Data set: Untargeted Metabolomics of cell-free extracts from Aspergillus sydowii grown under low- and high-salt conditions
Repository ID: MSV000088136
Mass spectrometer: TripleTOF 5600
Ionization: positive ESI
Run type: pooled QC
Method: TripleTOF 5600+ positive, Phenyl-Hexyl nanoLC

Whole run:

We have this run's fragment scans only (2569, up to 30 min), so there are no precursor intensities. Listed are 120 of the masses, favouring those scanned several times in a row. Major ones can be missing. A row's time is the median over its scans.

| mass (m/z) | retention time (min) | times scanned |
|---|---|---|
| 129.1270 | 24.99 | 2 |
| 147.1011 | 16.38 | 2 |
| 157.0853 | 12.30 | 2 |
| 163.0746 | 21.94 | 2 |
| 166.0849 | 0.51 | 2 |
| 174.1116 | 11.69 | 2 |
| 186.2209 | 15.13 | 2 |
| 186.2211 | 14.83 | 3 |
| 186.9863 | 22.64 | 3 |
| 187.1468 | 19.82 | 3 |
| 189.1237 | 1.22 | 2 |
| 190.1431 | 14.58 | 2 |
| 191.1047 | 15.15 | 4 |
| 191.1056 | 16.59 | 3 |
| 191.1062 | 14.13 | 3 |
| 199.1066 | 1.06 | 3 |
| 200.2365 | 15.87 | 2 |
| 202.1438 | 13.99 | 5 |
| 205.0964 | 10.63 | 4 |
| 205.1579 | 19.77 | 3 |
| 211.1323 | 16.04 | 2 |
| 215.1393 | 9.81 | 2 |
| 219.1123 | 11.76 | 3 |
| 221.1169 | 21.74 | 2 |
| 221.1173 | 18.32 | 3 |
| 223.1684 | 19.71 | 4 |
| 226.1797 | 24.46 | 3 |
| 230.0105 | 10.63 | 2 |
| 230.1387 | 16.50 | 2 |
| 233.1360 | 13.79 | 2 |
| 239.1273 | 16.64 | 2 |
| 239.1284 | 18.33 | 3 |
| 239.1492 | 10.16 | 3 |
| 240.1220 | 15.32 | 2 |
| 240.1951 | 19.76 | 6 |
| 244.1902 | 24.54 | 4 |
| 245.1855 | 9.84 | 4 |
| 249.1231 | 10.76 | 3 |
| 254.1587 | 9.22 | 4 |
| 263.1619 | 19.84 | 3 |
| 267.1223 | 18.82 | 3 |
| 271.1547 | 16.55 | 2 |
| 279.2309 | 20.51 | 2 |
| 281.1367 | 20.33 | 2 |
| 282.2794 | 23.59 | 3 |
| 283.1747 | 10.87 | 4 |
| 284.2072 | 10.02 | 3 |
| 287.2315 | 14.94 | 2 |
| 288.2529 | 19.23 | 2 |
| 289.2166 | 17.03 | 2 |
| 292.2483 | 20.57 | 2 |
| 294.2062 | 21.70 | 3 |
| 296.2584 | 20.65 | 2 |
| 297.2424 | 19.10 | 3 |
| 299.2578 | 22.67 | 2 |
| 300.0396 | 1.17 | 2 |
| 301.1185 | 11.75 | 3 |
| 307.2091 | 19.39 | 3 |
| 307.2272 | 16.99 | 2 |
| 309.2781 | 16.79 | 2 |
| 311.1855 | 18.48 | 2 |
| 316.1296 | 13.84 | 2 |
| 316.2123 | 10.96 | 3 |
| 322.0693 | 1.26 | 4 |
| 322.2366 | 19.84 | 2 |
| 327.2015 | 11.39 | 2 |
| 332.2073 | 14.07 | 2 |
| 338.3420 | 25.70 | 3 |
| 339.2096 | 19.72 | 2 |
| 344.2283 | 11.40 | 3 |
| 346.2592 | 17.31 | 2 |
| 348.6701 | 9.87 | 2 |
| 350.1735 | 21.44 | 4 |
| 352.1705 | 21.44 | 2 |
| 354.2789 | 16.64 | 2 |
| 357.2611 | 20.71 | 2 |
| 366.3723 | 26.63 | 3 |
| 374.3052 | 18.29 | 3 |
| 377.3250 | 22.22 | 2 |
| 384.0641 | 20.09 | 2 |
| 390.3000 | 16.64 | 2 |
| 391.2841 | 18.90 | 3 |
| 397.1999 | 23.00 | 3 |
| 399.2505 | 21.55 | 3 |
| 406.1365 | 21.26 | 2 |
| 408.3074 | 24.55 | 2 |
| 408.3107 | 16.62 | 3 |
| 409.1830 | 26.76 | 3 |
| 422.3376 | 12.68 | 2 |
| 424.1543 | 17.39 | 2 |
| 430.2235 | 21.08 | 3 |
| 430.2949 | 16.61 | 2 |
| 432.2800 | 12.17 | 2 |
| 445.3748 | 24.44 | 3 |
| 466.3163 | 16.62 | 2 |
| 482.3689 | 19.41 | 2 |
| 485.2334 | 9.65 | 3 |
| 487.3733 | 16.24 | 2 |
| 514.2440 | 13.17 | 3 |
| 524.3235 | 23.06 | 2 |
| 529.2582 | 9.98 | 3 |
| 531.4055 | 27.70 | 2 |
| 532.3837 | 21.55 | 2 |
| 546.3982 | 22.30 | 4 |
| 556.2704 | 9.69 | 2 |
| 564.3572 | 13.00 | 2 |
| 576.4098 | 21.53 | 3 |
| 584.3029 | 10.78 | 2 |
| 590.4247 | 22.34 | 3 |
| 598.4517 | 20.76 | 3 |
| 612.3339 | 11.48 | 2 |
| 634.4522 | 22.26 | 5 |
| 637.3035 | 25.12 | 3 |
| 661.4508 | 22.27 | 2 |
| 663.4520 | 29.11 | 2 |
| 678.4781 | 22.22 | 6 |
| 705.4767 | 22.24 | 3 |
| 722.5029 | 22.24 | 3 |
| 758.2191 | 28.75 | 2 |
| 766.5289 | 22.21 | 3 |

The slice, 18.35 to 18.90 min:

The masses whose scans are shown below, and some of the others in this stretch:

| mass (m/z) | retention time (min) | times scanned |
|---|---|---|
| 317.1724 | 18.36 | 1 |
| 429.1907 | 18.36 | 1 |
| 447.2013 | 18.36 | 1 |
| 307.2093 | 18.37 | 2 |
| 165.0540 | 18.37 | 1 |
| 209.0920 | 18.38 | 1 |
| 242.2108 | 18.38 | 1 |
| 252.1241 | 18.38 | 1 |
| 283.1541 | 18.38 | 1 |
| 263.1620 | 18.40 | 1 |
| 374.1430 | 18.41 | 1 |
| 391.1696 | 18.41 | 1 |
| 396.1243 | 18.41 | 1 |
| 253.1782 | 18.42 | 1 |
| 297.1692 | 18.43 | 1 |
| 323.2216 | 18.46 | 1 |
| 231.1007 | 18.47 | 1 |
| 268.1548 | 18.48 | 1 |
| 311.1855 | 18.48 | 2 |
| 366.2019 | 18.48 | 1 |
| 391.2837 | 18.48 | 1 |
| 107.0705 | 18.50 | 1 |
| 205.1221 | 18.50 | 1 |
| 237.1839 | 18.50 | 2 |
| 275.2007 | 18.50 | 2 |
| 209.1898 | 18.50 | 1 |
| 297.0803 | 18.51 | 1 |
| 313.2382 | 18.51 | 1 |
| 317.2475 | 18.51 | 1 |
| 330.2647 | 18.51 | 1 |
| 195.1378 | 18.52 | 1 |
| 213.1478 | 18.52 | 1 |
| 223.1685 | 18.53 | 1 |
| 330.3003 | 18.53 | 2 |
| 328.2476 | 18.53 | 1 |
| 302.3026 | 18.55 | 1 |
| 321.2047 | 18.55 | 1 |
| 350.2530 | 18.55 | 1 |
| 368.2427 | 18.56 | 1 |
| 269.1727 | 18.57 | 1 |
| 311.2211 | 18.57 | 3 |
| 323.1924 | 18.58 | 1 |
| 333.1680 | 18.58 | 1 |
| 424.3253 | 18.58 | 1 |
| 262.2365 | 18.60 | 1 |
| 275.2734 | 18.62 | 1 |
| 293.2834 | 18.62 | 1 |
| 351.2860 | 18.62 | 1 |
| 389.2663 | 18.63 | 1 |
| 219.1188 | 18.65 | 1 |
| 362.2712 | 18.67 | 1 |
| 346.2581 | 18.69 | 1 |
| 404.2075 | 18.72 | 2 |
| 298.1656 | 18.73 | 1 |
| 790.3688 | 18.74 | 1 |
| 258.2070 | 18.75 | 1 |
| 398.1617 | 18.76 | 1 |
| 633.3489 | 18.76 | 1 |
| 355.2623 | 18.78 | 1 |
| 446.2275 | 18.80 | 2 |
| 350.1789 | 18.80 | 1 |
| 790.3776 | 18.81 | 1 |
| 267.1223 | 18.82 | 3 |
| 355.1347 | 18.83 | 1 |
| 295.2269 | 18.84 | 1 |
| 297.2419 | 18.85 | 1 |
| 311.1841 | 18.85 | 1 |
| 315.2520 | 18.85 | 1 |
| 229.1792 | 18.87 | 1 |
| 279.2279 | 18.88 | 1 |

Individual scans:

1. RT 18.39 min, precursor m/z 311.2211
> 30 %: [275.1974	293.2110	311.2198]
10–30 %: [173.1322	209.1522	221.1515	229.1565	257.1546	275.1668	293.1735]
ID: Likely formula C18H30O4 ([M+H]+, ion C18H31O4+).

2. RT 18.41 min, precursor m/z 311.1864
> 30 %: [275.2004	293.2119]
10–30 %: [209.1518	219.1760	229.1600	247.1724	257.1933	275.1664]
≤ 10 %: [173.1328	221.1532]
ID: Ion formula C17H27O5+; adduct and structure open. This scan alone may not settle the call. Some main peaks are unassigned, so the spectrum may be mixed.

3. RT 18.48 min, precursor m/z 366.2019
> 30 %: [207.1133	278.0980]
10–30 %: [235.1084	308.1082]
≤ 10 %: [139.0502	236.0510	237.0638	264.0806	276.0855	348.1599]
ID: Ion formula probably C18H28N3O5+.
Peaks: 139.0502: C6H7N2O2+; 207.1133: C11H15N2O2+; 235.1084: C12H15N2O3+

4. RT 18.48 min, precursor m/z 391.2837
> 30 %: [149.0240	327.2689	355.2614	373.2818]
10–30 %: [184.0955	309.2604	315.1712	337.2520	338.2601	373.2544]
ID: Ion formula C24H39O4+; adduct and structure open.
Peaks: 149.0240: C8H5O3+; 309.2604: C23H33+; 327.2689: C23H35O+ (loss of CH2O2 + H2O); 337.2520: C24H33O+ (loss of 3 H2O); 355.2614: C24H35O2+ (loss of 2 H2O)

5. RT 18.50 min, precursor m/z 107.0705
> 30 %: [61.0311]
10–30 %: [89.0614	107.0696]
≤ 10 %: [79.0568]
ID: Likely formula C4H10O3 ([M+H]+, ion C4H11O3+). Some main peaks are unassigned, so the spectrum may be mixed.

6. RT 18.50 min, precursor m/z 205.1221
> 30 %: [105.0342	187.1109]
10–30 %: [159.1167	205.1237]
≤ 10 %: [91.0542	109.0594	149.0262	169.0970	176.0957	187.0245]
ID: Ion formula C13H17O2+; adduct and structure open.
Peaks: 105.0342: C7H5O+; 159.1167: C12H15+ (loss of CH2O2); 187.1109: C13H15O+ (loss of H2O); 205.1237: C13H17O2+ precursor

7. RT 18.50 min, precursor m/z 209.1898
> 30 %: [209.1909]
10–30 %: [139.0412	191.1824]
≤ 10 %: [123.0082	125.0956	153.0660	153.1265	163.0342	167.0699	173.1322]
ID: Ion formula probably C14H25O+.

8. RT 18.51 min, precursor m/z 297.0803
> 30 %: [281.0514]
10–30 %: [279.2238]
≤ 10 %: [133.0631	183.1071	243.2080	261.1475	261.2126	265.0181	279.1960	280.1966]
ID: Likely siloxane background ion.

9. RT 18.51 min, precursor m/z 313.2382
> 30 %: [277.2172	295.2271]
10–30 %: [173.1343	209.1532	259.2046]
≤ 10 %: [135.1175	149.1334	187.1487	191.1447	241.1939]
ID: Level 3: related to the [M+H-2H2O]+ ion of 3alpha,6beta,7beta,12alpha-Tetrahydroxy-5beta-cholan-24-oic Acid, CC(CCC(=O)O)C1CCC2C3C(O)C(O)C4CC(O)CCC4(C)C3CC(O)C12C, with -C6H4 (-76.0313 Da). (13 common, 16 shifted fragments) Ion formula C18H33O4+. The scaffold is a hypothesis.
Peaks: 135.1175: C10H15+; 149.1334: C11H17+; 241.1939: C18H25+; 259.2046: C18H27O+ (loss of 3 H2O); 277.2172: C18H29O2+ (loss of 2 H2O); 295.2271: C18H31O3+ (loss of H2O)

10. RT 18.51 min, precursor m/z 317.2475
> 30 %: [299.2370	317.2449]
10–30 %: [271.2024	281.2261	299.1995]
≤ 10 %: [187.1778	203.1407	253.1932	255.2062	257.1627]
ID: Likely formula C21H32O2 ([M+H]+, ion C21H33O2+). Class: Steroids and steroid derivatives.
Ranked candidates for C21H32O2 [M+H]+: 5beta-pregnan-3,20-dione, CC(=O)C1CCC2C3CCC4CC(=O)CCC4(C)C3CCC12C (0.24); pregnenolone, CC(=O)C1CCC2C3CC=C4CC(O)CCC4(C)C3CCC12C (0.11); Norboletone, CCC1(O)CCC2C3CCC4=CC(=O)CCC4C3CCC21CC (0.05); none of these (0.60)
Peaks: 253.1932: C19H25+; 281.2261: C21H29+ (loss of 2 H2O); 299.2370: C21H31O+ (loss of H2O); 317.2449: C21H33O2+ precursor

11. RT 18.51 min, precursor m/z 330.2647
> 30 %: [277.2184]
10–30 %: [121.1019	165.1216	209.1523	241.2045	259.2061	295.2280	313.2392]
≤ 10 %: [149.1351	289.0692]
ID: Likely formula C18H32O4 ([M+NH4]+, ion C18H36NO4+).
Peaks: 121.1019: C9H13+; 259.2061: C18H27O+; 277.2184: C18H29O2+ (loss of 2 H2O + NH3); 295.2280: C18H31O3+ (loss of H2O + NH3); 313.2392: C18H33O4+ (loss of NH3)

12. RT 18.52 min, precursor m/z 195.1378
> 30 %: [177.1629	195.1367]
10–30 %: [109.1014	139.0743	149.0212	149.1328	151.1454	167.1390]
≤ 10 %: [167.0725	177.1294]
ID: Ion formula C12H19O2+; adduct and structure open. This scan alone may not settle the call.

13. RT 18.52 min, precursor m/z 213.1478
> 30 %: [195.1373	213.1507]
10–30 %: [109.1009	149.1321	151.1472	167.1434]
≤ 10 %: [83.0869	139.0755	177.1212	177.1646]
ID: Likely formula C12H20O3 ([M+H]+, ion C12H21O3+).
Peaks: 109.1009: C8H13+; 139.0755: C8H11O2+ (loss of C4H10O); 149.1321: C11H17+ (loss of CH2O2 + H2O); 151.1472: C11H19+ (loss of CH2O3); 167.1434: C11H19O+ (loss of CH2O2); 195.1373: C12H19O2+ (loss of H2O); 213.1507: C12H21O3+ precursor

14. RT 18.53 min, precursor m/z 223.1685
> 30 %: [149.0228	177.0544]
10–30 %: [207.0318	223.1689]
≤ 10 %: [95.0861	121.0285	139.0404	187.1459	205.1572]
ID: Ion formula probably C14H23O2+. This scan alone may not settle the call. Some main peaks are unassigned, so the spectrum may be mixed.

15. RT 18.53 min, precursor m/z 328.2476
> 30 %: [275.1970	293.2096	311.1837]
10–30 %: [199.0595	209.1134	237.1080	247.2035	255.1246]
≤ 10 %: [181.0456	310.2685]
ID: Ion formula probably C18H34NO4+. This scan alone may not settle the call. Some main peaks are unassigned, so the spectrum may be mixed.

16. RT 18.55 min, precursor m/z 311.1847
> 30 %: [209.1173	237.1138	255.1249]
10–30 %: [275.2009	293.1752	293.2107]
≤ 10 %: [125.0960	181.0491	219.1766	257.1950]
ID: Ion formula probably C17H27O5+.
Peaks: 209.1173: C12H17O3+; 237.1138: C13H17O4+ (loss of C4H10O); 255.1249: C13H19O5+ (loss of C4H8); 293.1752: C17H25O4+ (loss of H2O)

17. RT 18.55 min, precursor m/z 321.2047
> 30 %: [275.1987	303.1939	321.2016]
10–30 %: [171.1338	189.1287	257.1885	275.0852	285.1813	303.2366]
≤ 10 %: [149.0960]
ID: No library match. No confident formula. Precursor loses H2O to 303.1939, CH2O2 to 275.1987, CH2O2 + H2O to 257.1885.

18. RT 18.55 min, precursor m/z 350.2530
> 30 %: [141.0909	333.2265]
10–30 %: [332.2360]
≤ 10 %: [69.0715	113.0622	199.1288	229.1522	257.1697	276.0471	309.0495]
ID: Likely formula C17H32O6 ([M+NH4]+, ion C17H36NO6+).
Peaks: 69.0715: C5H9+; 141.0909: C8H13O2+; 333.2265: C17H33O6+ (loss of NH3)

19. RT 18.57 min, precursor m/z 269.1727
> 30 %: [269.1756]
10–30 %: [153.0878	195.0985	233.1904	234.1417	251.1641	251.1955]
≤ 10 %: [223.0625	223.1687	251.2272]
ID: Ion formula probably C15H25O4+. This scan alone may not settle the call.

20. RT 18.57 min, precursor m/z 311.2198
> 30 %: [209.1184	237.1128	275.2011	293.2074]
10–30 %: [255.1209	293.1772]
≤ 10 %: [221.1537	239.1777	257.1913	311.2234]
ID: Ion formula C18H31O4+; adduct and structure open. This scan alone may not settle the call.

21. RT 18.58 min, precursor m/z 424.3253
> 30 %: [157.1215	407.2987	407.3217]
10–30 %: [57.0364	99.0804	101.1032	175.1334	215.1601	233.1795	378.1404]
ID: Ion formula C21H46NO7+; adduct and structure open.
Peaks: 99.0804: C6H11O+; 157.1215: C9H17O2+; 175.1334: C9H19O3+; 407.2987: C21H43O7+ (loss of NH3)

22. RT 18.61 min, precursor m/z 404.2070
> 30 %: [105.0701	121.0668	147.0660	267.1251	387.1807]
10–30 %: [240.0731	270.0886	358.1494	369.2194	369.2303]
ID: Ion formula probably C22H30NO6+.
Ranked candidates for C22H26O6 [M+NH4]+: Cc1ccc(C2OC3COC(c4ccc(C)cc4)OC3C(C(O)CO)O2)cc1 (0.38); none of these (0.62)
Peaks: 105.0701: C8H9+; 121.0668: C8H9O+; 147.0660: C6H11O4+; 267.1251: C14H19O5+; 387.1807: C22H27O6+ (loss of NH3)

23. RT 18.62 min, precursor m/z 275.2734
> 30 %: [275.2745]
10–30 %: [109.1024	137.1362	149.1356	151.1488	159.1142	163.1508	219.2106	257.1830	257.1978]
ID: Ion formula C20H35+; adduct and structure open. This scan alone may not settle the call.

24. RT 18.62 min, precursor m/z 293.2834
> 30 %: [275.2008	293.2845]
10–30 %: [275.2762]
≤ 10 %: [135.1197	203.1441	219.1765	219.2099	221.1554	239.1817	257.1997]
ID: Ion formula C20H37O+; adduct and structure open. This scan alone may not settle the call.

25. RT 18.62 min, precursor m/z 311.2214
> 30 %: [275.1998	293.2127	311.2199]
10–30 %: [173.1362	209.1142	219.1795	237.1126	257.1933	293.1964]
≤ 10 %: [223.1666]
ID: Likely formula C18H30O4 ([M+H]+, ion C18H31O4+).
Peaks: 257.1933: C18H25O+ (loss of 3 H2O); 275.1998: C18H27O2+ (loss of 2 H2O); 293.2127: C18H29O3+ (loss of H2O); 311.2199: C18H31O4+ precursor

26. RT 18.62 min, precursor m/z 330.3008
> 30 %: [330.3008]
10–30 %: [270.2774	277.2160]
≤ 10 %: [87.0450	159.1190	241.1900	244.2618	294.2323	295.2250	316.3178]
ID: Ion formula probably C19H40NO3+.
Ranked candidates for C19H36O3 [M+NH4]+: 3-oxo-nonadecanoic acid, CCCCCCCCCCCCCCCCC(=O)CC(=O)O (0.14); none of these (0.86)
Peaks: 87.0450: C4H7O2+; 244.2618: C15H34NO+ (loss of C4H6O2); 270.2774: C17H36NO+ (loss of C2H4O2); 330.3008: C19H40NO3+ precursor

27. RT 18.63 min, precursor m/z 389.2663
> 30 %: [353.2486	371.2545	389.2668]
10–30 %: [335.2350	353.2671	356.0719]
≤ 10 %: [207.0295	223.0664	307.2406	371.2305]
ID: Likely formula C24H36O4 ([M+H]+, ion C24H37O4+).

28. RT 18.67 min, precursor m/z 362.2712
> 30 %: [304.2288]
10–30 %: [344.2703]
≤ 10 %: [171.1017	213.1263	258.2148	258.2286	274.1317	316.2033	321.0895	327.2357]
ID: Ion formula probably C22H36NO3+. This scan alone may not settle the call.
Peaks: 171.1017: C9H15O3+; 304.2288: C19H30NO2+ (loss of C3H6O); 327.2357: C22H31O2+ (loss of H2O + NH3)

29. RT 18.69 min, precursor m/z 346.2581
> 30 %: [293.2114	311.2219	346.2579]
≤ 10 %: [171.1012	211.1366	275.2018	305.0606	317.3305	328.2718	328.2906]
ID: Likely formula C18H32O5 ([M+NH4]+, ion C18H36NO5+).
Peaks: 171.1012: C9H15O3+; 275.2018: C18H27O2+; 293.2114: C18H29O3+ (loss of 2 H2O + NH3); 311.2219: C18H31O4+ (loss of H2O + NH3); 346.2579: C18H36NO5+ precursor

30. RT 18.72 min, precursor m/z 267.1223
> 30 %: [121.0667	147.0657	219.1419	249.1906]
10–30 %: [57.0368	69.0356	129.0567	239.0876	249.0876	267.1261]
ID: Ion formula probably C14H19O5+. This scan alone may not settle the call.

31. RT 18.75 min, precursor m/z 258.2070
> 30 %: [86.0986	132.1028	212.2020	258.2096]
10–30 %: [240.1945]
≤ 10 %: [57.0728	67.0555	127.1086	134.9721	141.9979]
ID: Likely formula C14H27NO3 ([M+H]+, ion C14H28NO3+). Class: Carboxylic acids and derivatives.
Ranked candidates for C14H27NO3 [M+H]+: Leu-C8:0, CCCCCCCC(=O)NC(CC(C)C)C(=O)O (0.14); 3-methyl-2-(octanoylamino)pentanoic acid, CCCCCCCC(=O)NC(C(=O)O)C(C)CC (in silico) (0.06); none of these (0.80)
Peaks: 67.0555: C5H7+; 132.1028: C6H14NO2+; 212.2020: C13H26NO+ (loss of CH2O2); 240.1945: C14H26NO2+ (loss of H2O); 258.2096: C14H28NO3+ precursor

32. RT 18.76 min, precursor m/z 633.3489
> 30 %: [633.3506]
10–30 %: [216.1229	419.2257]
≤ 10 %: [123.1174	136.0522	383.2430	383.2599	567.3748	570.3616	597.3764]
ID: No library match. No confident formula. Precursor loses HCl to 597.3764. Low-mass fragments fit 123.1174 C9H15+.

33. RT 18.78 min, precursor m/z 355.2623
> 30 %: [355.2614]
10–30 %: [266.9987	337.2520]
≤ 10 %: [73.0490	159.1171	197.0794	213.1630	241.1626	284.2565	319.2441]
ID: Ion formula C24H35O2+; adduct and structure open.
Peaks: 159.1171: C12H15+; 213.1630: C16H21+; 319.2441: C24H31+ (loss of 2 H2O); 337.2520: C24H33O+ (loss of H2O); 355.2614: C24H35O2+ precursor

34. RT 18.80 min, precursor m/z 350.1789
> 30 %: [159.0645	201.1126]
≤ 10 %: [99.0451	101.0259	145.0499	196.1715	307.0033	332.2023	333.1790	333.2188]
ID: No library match. Ranked ion formulas (unconfirmed): C15H28NO8+, score 0.27.

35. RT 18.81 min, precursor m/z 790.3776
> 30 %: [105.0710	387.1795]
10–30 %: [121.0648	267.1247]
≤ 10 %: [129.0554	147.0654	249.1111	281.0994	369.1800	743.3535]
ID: Ion formula probably C44H56NO12+. Another ion of the same compound would help confirm this.
Peaks: 105.0710: C8H9+; 121.0648: C8H9O+; 147.0654: C6H11O4+; 267.1247: C14H19O5+; 387.1795: C22H27O6+

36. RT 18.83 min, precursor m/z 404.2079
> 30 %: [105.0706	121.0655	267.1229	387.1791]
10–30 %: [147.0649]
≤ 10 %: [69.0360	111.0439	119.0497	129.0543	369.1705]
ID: Likely formula C22H26O6 ([M+NH4]+, ion C22H30NO6+).
Ranked candidates for C22H26O6 [M+NH4]+: Cc1ccc(C2OC3COC(c4ccc(C)cc4)OC3C(C(O)CO)O2)cc1 (0.47); Cc1cccc(C2OC3COC(c4cccc(C)c4)OC3C(C(O)CO)O2)c1 (0.06); Cc1ccccc1C1OC2COC(c3ccccc3C)OC2C(C(O)CO)O1 (0.05); Cc1ccc(C2OCC(C3OC(c4ccc(C)cc4)OC3C(O)CO)O2)cc1 (0.04); none of these (0.38)
Peaks: 105.0706: C8H9+; 121.0655: C8H9O+; 129.0543: C6H9O3+; 147.0649: C6H11O4+; 267.1229: C14H19O5+; 369.1705: C22H25O5+ (loss of H2O + NH3); 387.1791: C22H27O6+ (loss of NH3)

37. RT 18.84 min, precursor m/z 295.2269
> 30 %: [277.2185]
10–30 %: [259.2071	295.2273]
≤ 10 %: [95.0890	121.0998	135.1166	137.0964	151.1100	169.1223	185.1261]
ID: Likely formula C18H30O3 ([M+H]+, ion C18H31O3+).
Peaks: 135.1166: C10H15+; 137.0964: C9H13O+; 259.2071: C18H27O+ (loss of 2 H2O); 277.2185: C18H29O2+ (loss of H2O); 295.2273: C18H31O3+ precursor

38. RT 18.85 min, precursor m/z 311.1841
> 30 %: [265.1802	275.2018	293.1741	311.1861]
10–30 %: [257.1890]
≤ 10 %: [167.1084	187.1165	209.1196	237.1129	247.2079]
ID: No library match. No confident formula. Precursor loses H2O to 293.1741, CH2O2 to 265.1802.

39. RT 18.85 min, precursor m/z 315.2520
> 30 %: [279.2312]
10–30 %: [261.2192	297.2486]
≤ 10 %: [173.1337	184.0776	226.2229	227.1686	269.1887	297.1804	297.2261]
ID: Likely formula C18H34O4 ([M+H]+, ion C18H35O4+).
Peaks: 173.1337: C13H17+; 279.2312: C18H31O2+ (loss of 2 H2O)

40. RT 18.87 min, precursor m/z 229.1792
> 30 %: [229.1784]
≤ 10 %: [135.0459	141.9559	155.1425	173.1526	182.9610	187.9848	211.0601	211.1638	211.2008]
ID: Ion formula probably C13H25O3+.

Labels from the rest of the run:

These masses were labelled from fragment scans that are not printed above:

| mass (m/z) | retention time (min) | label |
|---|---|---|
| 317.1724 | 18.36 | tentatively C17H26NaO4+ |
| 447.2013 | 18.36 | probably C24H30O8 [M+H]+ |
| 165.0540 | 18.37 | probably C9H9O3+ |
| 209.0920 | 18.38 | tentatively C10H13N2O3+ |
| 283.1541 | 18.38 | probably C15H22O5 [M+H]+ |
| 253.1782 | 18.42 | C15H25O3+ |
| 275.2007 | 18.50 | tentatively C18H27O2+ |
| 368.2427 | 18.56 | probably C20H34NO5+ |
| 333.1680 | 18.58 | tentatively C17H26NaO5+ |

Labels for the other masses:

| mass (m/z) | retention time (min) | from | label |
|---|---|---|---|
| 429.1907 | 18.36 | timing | probably [M+H-H2O]+ of the molecule that gives 447.2013 (C24H30O8) |
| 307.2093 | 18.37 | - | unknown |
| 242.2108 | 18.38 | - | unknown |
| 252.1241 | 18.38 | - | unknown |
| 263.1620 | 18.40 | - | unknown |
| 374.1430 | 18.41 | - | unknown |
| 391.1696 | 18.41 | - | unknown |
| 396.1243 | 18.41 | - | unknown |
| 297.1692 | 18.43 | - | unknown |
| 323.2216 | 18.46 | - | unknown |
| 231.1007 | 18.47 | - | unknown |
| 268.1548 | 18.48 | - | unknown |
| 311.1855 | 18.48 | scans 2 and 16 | probably C17H27O5+ (the spectrum may be mixed) |
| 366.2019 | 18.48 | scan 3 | tentatively C18H28N3O5+ |
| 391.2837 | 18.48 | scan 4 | C24H39O4+ |
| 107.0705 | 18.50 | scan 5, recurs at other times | probably C4H10O3 [M+H]+ (the spectrum may be mixed) (perhaps background, or a peak's tail) |
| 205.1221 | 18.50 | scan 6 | C13H17O2+ |
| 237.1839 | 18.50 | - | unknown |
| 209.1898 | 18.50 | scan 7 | tentatively C14H25O+ |
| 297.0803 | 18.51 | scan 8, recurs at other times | probably a siloxane background ion (perhaps background, or a peak's tail) |
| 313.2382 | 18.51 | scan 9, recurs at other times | C18H33O4+ (perhaps background, or a peak's tail) |
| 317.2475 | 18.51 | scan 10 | probably C21H32O2 [M+H]+ |
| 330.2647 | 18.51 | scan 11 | probably C18H32O4 [M+NH4]+ |
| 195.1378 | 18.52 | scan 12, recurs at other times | probably C12H19O2+ (perhaps background, or a peak's tail) |
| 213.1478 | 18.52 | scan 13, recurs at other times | probably C12H20O3 [M+H]+ (perhaps background, or a peak's tail) |
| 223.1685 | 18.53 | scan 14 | tentatively C14H23O2+ (the spectrum may be mixed) |
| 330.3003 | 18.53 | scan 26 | tentatively C19H40NO3+ |
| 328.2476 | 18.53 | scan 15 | tentatively C18H34NO4+ (the spectrum may be mixed) |
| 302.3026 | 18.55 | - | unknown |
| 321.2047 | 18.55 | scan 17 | unknown |
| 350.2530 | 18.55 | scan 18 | probably C17H32O6 [M+NH4]+ |
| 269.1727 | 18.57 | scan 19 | tentatively C15H25O4+ |
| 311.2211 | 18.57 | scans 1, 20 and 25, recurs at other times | probably C18H30O4 [M+H]+ (perhaps background, or a peak's tail) |
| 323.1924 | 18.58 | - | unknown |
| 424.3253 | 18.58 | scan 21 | C21H46NO7+ |
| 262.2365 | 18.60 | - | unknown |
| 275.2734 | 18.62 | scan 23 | probably C20H35+ |
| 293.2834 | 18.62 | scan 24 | probably C20H37O+ |
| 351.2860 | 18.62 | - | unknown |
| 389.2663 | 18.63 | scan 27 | probably C24H36O4 [M+H]+ |
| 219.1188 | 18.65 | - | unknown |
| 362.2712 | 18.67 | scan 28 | tentatively C22H36NO3+ |
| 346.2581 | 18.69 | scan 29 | probably C18H32O5 [M+NH4]+ |
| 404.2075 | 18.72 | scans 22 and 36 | probably C22H26O6 [M+NH4]+ |
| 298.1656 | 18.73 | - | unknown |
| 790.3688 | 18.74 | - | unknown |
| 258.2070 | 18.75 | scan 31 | probably C14H27NO3 [M+H]+ |
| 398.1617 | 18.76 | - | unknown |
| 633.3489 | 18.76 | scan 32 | unknown |
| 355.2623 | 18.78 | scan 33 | C24H35O2+ |
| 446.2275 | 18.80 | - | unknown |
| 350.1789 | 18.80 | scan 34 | unknown |
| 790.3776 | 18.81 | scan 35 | tentatively C44H56NO12+ |
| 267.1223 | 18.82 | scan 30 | tentatively C14H19O5+ |
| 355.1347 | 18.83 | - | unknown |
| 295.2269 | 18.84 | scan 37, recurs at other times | probably C18H30O3 [M+H]+ (perhaps background, or a peak's tail) |
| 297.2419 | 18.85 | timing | probably [M+H-H2O]+ of the molecule that gives 315.2520 (C18H34O4) |
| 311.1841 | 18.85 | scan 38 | unknown |
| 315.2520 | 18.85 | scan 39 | probably C18H34O4 [M+H]+ |
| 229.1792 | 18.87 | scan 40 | tentatively C13H25O3+ |
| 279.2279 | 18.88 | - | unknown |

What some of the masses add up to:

- At 18.36 min, 2 masses probably come from one molecule, C24H30O8: 447.2013 [M+H]+ and 429.1907 [M+H-H2O]+.
- At 18.85 min, 2 masses probably come from one molecule, C18H34O4: 315.2520 [M+H]+ and 297.2419 [M+H-H2O]+.